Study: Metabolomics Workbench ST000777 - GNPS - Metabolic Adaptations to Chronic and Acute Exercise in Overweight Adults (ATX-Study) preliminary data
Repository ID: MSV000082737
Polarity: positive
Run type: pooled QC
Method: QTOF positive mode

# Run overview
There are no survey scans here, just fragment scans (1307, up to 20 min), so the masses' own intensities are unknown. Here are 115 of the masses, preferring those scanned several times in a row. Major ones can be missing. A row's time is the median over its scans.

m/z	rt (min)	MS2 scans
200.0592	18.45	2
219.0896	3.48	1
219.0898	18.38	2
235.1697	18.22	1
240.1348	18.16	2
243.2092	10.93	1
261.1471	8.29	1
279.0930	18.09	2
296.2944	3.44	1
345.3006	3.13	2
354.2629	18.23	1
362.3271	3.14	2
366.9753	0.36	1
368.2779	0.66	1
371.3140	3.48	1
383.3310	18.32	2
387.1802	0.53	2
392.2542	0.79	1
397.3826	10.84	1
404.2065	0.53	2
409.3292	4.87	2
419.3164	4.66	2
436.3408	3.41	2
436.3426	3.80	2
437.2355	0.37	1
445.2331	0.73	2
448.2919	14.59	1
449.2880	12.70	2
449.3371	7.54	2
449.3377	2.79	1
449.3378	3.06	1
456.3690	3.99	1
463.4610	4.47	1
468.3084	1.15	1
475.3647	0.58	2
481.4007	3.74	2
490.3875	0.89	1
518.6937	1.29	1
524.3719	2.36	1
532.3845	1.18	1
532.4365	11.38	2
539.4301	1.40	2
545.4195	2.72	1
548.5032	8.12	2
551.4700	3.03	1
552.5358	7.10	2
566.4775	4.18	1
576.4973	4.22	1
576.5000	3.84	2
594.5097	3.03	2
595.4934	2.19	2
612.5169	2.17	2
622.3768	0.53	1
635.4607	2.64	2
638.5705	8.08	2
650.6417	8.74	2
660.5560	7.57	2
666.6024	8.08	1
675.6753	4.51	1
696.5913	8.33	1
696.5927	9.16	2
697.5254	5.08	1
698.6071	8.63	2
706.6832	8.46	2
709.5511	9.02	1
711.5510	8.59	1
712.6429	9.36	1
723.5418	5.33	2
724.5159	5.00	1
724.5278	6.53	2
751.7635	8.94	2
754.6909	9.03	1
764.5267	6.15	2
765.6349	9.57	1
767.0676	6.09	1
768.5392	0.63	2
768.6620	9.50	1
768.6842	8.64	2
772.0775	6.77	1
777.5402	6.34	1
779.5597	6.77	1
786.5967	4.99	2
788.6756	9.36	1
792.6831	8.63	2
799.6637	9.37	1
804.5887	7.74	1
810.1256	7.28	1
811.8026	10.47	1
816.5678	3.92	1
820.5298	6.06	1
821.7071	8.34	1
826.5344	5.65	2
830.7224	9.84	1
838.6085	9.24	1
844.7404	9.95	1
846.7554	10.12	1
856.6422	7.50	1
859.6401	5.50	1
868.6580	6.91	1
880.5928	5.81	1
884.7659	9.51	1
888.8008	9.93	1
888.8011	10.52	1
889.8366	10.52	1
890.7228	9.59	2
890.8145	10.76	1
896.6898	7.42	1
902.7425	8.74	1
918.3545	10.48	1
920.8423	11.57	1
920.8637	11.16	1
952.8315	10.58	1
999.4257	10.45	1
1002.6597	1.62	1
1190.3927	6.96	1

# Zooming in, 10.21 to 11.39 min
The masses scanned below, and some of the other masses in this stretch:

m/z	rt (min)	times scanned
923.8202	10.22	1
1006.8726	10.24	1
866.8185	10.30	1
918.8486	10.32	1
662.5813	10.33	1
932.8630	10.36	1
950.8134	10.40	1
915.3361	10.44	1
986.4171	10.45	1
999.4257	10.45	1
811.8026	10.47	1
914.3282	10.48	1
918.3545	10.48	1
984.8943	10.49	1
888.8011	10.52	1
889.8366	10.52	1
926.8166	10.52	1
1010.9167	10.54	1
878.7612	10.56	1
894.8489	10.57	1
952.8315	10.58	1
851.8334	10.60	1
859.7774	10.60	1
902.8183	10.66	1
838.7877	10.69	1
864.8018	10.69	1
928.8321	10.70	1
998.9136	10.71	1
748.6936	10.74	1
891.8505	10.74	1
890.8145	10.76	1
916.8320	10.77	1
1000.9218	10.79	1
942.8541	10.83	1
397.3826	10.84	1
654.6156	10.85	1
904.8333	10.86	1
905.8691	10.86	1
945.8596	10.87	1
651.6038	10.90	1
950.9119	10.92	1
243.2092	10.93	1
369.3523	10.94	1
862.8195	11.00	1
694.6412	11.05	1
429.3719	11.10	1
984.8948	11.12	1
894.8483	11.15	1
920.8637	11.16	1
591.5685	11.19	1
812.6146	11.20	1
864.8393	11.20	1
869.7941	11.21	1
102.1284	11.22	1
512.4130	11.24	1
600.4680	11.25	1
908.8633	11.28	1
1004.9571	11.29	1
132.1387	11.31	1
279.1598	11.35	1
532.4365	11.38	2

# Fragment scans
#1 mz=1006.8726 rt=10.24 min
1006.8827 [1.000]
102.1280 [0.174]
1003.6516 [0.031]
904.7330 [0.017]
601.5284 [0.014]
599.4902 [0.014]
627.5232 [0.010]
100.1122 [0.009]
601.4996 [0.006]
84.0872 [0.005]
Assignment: Ion formula probably C65H116NO6+. This scan alone may not settle the call. (p = 0.58).
Assigned peaks:
  m/z 100.1122 C6H14N+
  m/z 102.1280 C6H16N+
  m/z 1006.8827 C65H116NO6+ precursor

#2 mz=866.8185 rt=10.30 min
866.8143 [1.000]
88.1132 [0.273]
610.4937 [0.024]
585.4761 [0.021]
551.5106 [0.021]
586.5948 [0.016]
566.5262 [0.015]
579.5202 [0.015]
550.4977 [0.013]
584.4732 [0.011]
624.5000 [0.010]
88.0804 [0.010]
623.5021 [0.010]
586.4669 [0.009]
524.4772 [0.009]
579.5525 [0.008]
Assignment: Ion formula probably C54H108NO6+. (p = 0.72)

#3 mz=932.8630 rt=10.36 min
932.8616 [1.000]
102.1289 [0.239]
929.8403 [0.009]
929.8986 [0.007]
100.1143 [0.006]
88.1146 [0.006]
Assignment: Ion formula probably C59H114NO6+. This scan alone may not settle the call. (p = 0.79)

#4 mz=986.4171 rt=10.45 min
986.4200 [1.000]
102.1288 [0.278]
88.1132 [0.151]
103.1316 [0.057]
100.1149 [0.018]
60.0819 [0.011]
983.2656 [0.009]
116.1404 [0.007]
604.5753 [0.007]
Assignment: By mass alone: 102.1288 C6H16N+, 88.1132 C5H14N+. Formula: undetermined. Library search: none.

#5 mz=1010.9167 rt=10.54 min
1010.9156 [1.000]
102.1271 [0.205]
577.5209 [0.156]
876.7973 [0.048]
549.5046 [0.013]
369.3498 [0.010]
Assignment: Ion formula probably C65H120NO6+. (p = 0.80). Class: Glycerolipids. This scan alone may not settle the call.
Assigned peaks:
  m/z 577.5209 C37H69O4+
  m/z 876.7973 C59H104O4+•
  m/z 1010.9156 C65H120NO6+ precursor

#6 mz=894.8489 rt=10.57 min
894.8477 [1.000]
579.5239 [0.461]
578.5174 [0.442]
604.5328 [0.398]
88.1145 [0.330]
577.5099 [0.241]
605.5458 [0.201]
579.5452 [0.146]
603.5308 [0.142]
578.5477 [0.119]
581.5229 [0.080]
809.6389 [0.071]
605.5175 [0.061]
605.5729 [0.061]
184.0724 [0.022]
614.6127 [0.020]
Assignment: The ion is C56H112NO6+.

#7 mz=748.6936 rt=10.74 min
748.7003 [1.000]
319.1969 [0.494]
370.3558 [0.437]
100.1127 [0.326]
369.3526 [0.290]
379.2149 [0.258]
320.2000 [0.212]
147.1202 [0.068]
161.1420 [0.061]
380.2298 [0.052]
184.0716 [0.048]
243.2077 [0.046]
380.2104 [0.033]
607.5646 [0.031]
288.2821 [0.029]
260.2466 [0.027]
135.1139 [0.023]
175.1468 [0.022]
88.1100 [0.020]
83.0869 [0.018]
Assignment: Ion formula probably C51H90NO2+.

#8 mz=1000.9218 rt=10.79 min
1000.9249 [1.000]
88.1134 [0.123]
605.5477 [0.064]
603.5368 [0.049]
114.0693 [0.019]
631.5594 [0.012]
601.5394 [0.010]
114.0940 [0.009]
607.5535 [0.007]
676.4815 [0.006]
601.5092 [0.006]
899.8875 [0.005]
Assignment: Ion formula probably C64H122NO6+.

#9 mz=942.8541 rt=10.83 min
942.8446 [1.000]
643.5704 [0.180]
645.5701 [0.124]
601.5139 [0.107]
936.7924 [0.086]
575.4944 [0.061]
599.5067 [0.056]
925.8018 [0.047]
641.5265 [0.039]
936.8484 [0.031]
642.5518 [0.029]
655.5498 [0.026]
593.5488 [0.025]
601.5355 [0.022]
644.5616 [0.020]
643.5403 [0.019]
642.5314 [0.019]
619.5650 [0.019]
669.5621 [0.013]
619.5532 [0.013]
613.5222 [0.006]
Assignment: Ion formula probably C60H112NO6+. This scan alone may not settle the call. (p = 0.77).
Assigned peaks:
  m/z 575.4944 C36H65NO4+•
  m/z 593.5488 C38H73O4+
  m/z 599.5067 C39H67O4+
  m/z 619.5650 C40H75O4+
  m/z 643.5704 C42H75O4+
  m/z 644.5616 C41H74NO4+
  m/z 645.5701 C41H75NO4+•
  m/z 942.8446 C60H112NO6+ precursor

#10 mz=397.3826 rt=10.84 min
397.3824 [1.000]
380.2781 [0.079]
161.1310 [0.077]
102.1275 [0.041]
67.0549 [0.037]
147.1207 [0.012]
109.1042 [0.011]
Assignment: By mass alone: 102.1275 C6H16N+, 67.0549 C5H7+. Formula: undetermined. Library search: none.

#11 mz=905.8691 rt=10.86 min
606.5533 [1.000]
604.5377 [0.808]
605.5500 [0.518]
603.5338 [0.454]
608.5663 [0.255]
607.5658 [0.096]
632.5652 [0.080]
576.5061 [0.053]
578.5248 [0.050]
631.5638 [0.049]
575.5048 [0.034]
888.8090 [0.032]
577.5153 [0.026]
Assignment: Ion formula probably C57H113N2O5+. Another ion of the same compound would help confirm this.

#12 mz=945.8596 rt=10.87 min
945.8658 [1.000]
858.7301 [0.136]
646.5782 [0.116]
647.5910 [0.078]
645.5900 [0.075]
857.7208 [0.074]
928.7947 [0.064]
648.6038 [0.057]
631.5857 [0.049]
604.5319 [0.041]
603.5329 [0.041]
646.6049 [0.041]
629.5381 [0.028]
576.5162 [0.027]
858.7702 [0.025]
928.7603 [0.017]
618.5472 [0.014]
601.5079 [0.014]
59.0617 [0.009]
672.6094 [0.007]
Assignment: The ion is C59H113N2O6+. Another ion of the same compound would help confirm this. (p = 0.97).
Assigned peaks:
  m/z 576.5162 C37H68O4+•
  m/z 601.5079 C38H67NO4+•
  m/z 604.5319 C38H70NO4+
  m/z 618.5472 C39H72NO4+
  m/z 629.5381 C40H71NO4+•
  m/z 631.5857 C38H79O6+
  m/z 646.5782 C41H76NO4+
  m/z 646.6049 C41H78N2O3+•
  m/z 858.7702 C55H102O6+•
  m/z 945.8658 C59H113N2O6+ precursor

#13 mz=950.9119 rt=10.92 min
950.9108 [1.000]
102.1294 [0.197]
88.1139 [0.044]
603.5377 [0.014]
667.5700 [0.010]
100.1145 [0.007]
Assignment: Ion formula probably C60H120NO6+. This scan alone may not settle the call.

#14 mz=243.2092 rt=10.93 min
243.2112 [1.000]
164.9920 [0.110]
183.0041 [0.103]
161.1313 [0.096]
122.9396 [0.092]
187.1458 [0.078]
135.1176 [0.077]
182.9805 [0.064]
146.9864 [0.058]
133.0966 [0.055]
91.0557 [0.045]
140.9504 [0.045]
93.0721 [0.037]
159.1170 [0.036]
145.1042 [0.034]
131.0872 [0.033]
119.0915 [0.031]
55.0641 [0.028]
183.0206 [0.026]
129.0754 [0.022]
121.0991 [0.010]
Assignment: By mass alone: 159.1170 C12H15+, 135.1176 C10H15+. Formula: undetermined. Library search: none.

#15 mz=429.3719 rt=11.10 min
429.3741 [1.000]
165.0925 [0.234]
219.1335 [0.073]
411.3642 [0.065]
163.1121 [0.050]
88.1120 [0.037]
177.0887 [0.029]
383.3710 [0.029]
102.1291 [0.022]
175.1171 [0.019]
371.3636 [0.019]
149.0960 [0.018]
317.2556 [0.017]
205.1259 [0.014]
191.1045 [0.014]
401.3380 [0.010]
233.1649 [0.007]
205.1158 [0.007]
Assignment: Ion formula probably C29H49O2+.

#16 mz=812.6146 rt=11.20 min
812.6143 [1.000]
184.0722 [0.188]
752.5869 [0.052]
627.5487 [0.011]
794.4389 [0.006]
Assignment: Ion formula probably C46H87NO8P+.

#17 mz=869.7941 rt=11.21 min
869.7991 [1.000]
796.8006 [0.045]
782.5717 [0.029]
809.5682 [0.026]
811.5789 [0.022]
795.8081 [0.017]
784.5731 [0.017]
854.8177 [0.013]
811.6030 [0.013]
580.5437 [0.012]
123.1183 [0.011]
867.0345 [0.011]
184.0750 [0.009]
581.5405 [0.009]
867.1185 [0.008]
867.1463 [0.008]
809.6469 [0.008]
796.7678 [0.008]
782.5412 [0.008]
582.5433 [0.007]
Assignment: The ion is C55H106NaO5+. Another ion of the same compound would help confirm this.

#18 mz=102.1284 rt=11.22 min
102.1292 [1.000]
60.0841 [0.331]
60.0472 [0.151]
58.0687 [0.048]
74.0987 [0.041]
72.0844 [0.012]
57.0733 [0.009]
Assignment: Ion formula probably C6H16N+.

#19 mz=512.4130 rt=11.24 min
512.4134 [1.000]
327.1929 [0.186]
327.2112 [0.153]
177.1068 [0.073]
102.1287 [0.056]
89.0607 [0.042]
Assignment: By mass alone: 102.1287 C6H16N+, 89.0607 C4H9O2+. Formula: undetermined. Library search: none.

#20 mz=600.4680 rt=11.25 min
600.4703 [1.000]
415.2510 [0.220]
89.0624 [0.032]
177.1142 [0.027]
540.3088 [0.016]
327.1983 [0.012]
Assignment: The ion is C30H66NO10+.

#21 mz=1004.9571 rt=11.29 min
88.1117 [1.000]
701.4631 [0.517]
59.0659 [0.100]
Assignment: Ion formula probably C64H126NO6+. (p = 0.77)

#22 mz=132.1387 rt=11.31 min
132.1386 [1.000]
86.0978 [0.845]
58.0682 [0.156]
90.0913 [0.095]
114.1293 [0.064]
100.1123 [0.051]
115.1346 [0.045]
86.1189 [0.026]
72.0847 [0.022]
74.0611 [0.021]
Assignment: Ion formula probably C7H18NO+. This scan alone may not settle the call.

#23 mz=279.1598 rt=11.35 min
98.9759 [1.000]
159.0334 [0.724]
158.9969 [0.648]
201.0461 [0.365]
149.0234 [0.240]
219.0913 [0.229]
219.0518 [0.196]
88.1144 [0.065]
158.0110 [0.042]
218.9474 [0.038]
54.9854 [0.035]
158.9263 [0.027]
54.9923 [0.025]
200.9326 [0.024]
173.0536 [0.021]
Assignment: Likely calcium adduct ion: CaC10H27N2O4+. (p = 0.73)

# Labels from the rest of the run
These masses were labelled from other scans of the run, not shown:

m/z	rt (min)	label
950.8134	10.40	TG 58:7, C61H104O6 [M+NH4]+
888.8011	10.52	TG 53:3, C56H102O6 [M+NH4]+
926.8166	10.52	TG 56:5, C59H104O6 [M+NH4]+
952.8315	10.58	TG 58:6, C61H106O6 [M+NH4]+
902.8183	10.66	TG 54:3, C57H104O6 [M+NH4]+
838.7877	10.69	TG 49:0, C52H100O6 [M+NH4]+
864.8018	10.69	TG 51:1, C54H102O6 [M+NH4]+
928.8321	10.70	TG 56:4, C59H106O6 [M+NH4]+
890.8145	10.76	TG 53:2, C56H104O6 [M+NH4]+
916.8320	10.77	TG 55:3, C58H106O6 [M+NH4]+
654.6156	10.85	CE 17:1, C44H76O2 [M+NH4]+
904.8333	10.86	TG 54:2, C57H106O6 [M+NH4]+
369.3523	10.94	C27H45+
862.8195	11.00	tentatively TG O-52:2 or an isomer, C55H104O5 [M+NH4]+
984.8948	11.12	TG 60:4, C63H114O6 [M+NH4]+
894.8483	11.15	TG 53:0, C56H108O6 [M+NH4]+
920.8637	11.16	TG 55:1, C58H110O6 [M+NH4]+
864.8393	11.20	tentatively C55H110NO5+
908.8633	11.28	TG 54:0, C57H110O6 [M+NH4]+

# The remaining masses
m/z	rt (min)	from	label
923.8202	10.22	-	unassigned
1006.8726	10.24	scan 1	tentatively C65H116NO6+
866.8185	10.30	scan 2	tentatively C54H108NO6+
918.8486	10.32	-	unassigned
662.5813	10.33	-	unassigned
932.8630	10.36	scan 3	tentatively C59H114NO6+
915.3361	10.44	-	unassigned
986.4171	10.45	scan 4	unassigned
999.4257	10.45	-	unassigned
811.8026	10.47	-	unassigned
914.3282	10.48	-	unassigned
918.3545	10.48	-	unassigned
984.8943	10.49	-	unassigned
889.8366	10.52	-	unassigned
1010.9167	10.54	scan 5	tentatively C65H120NO6+
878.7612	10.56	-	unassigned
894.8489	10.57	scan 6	probably C56H112NO6+
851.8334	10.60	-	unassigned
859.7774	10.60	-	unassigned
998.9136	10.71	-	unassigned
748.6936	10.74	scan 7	tentatively C51H90NO2+
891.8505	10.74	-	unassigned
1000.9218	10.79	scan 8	tentatively C64H122NO6+
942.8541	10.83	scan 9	tentatively C60H112NO6+
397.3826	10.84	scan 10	unassigned
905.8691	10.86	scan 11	tentatively C57H113N2O5+
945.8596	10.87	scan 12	probably C59H113N2O6+
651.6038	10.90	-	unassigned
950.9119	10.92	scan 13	tentatively C60H120NO6+
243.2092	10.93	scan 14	unassigned
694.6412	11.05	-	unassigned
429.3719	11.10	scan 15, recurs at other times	tentatively C29H49O2+ (perhaps background, or a peak's tail)
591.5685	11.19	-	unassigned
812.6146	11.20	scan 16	tentatively C46H87NO8P+
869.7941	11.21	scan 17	probably C55H106NaO5+
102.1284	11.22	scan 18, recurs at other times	tentatively C6H16N+ (perhaps background, or a peak's tail)
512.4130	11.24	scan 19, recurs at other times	unassigned (perhaps background, or a peak's tail)
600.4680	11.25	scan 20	probably C30H66NO10+
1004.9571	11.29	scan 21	tentatively C64H126NO6+
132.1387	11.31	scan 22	tentatively C7H18NO+
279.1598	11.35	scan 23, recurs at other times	probably a calcium adduct ion (perhaps background, or a peak's tail)
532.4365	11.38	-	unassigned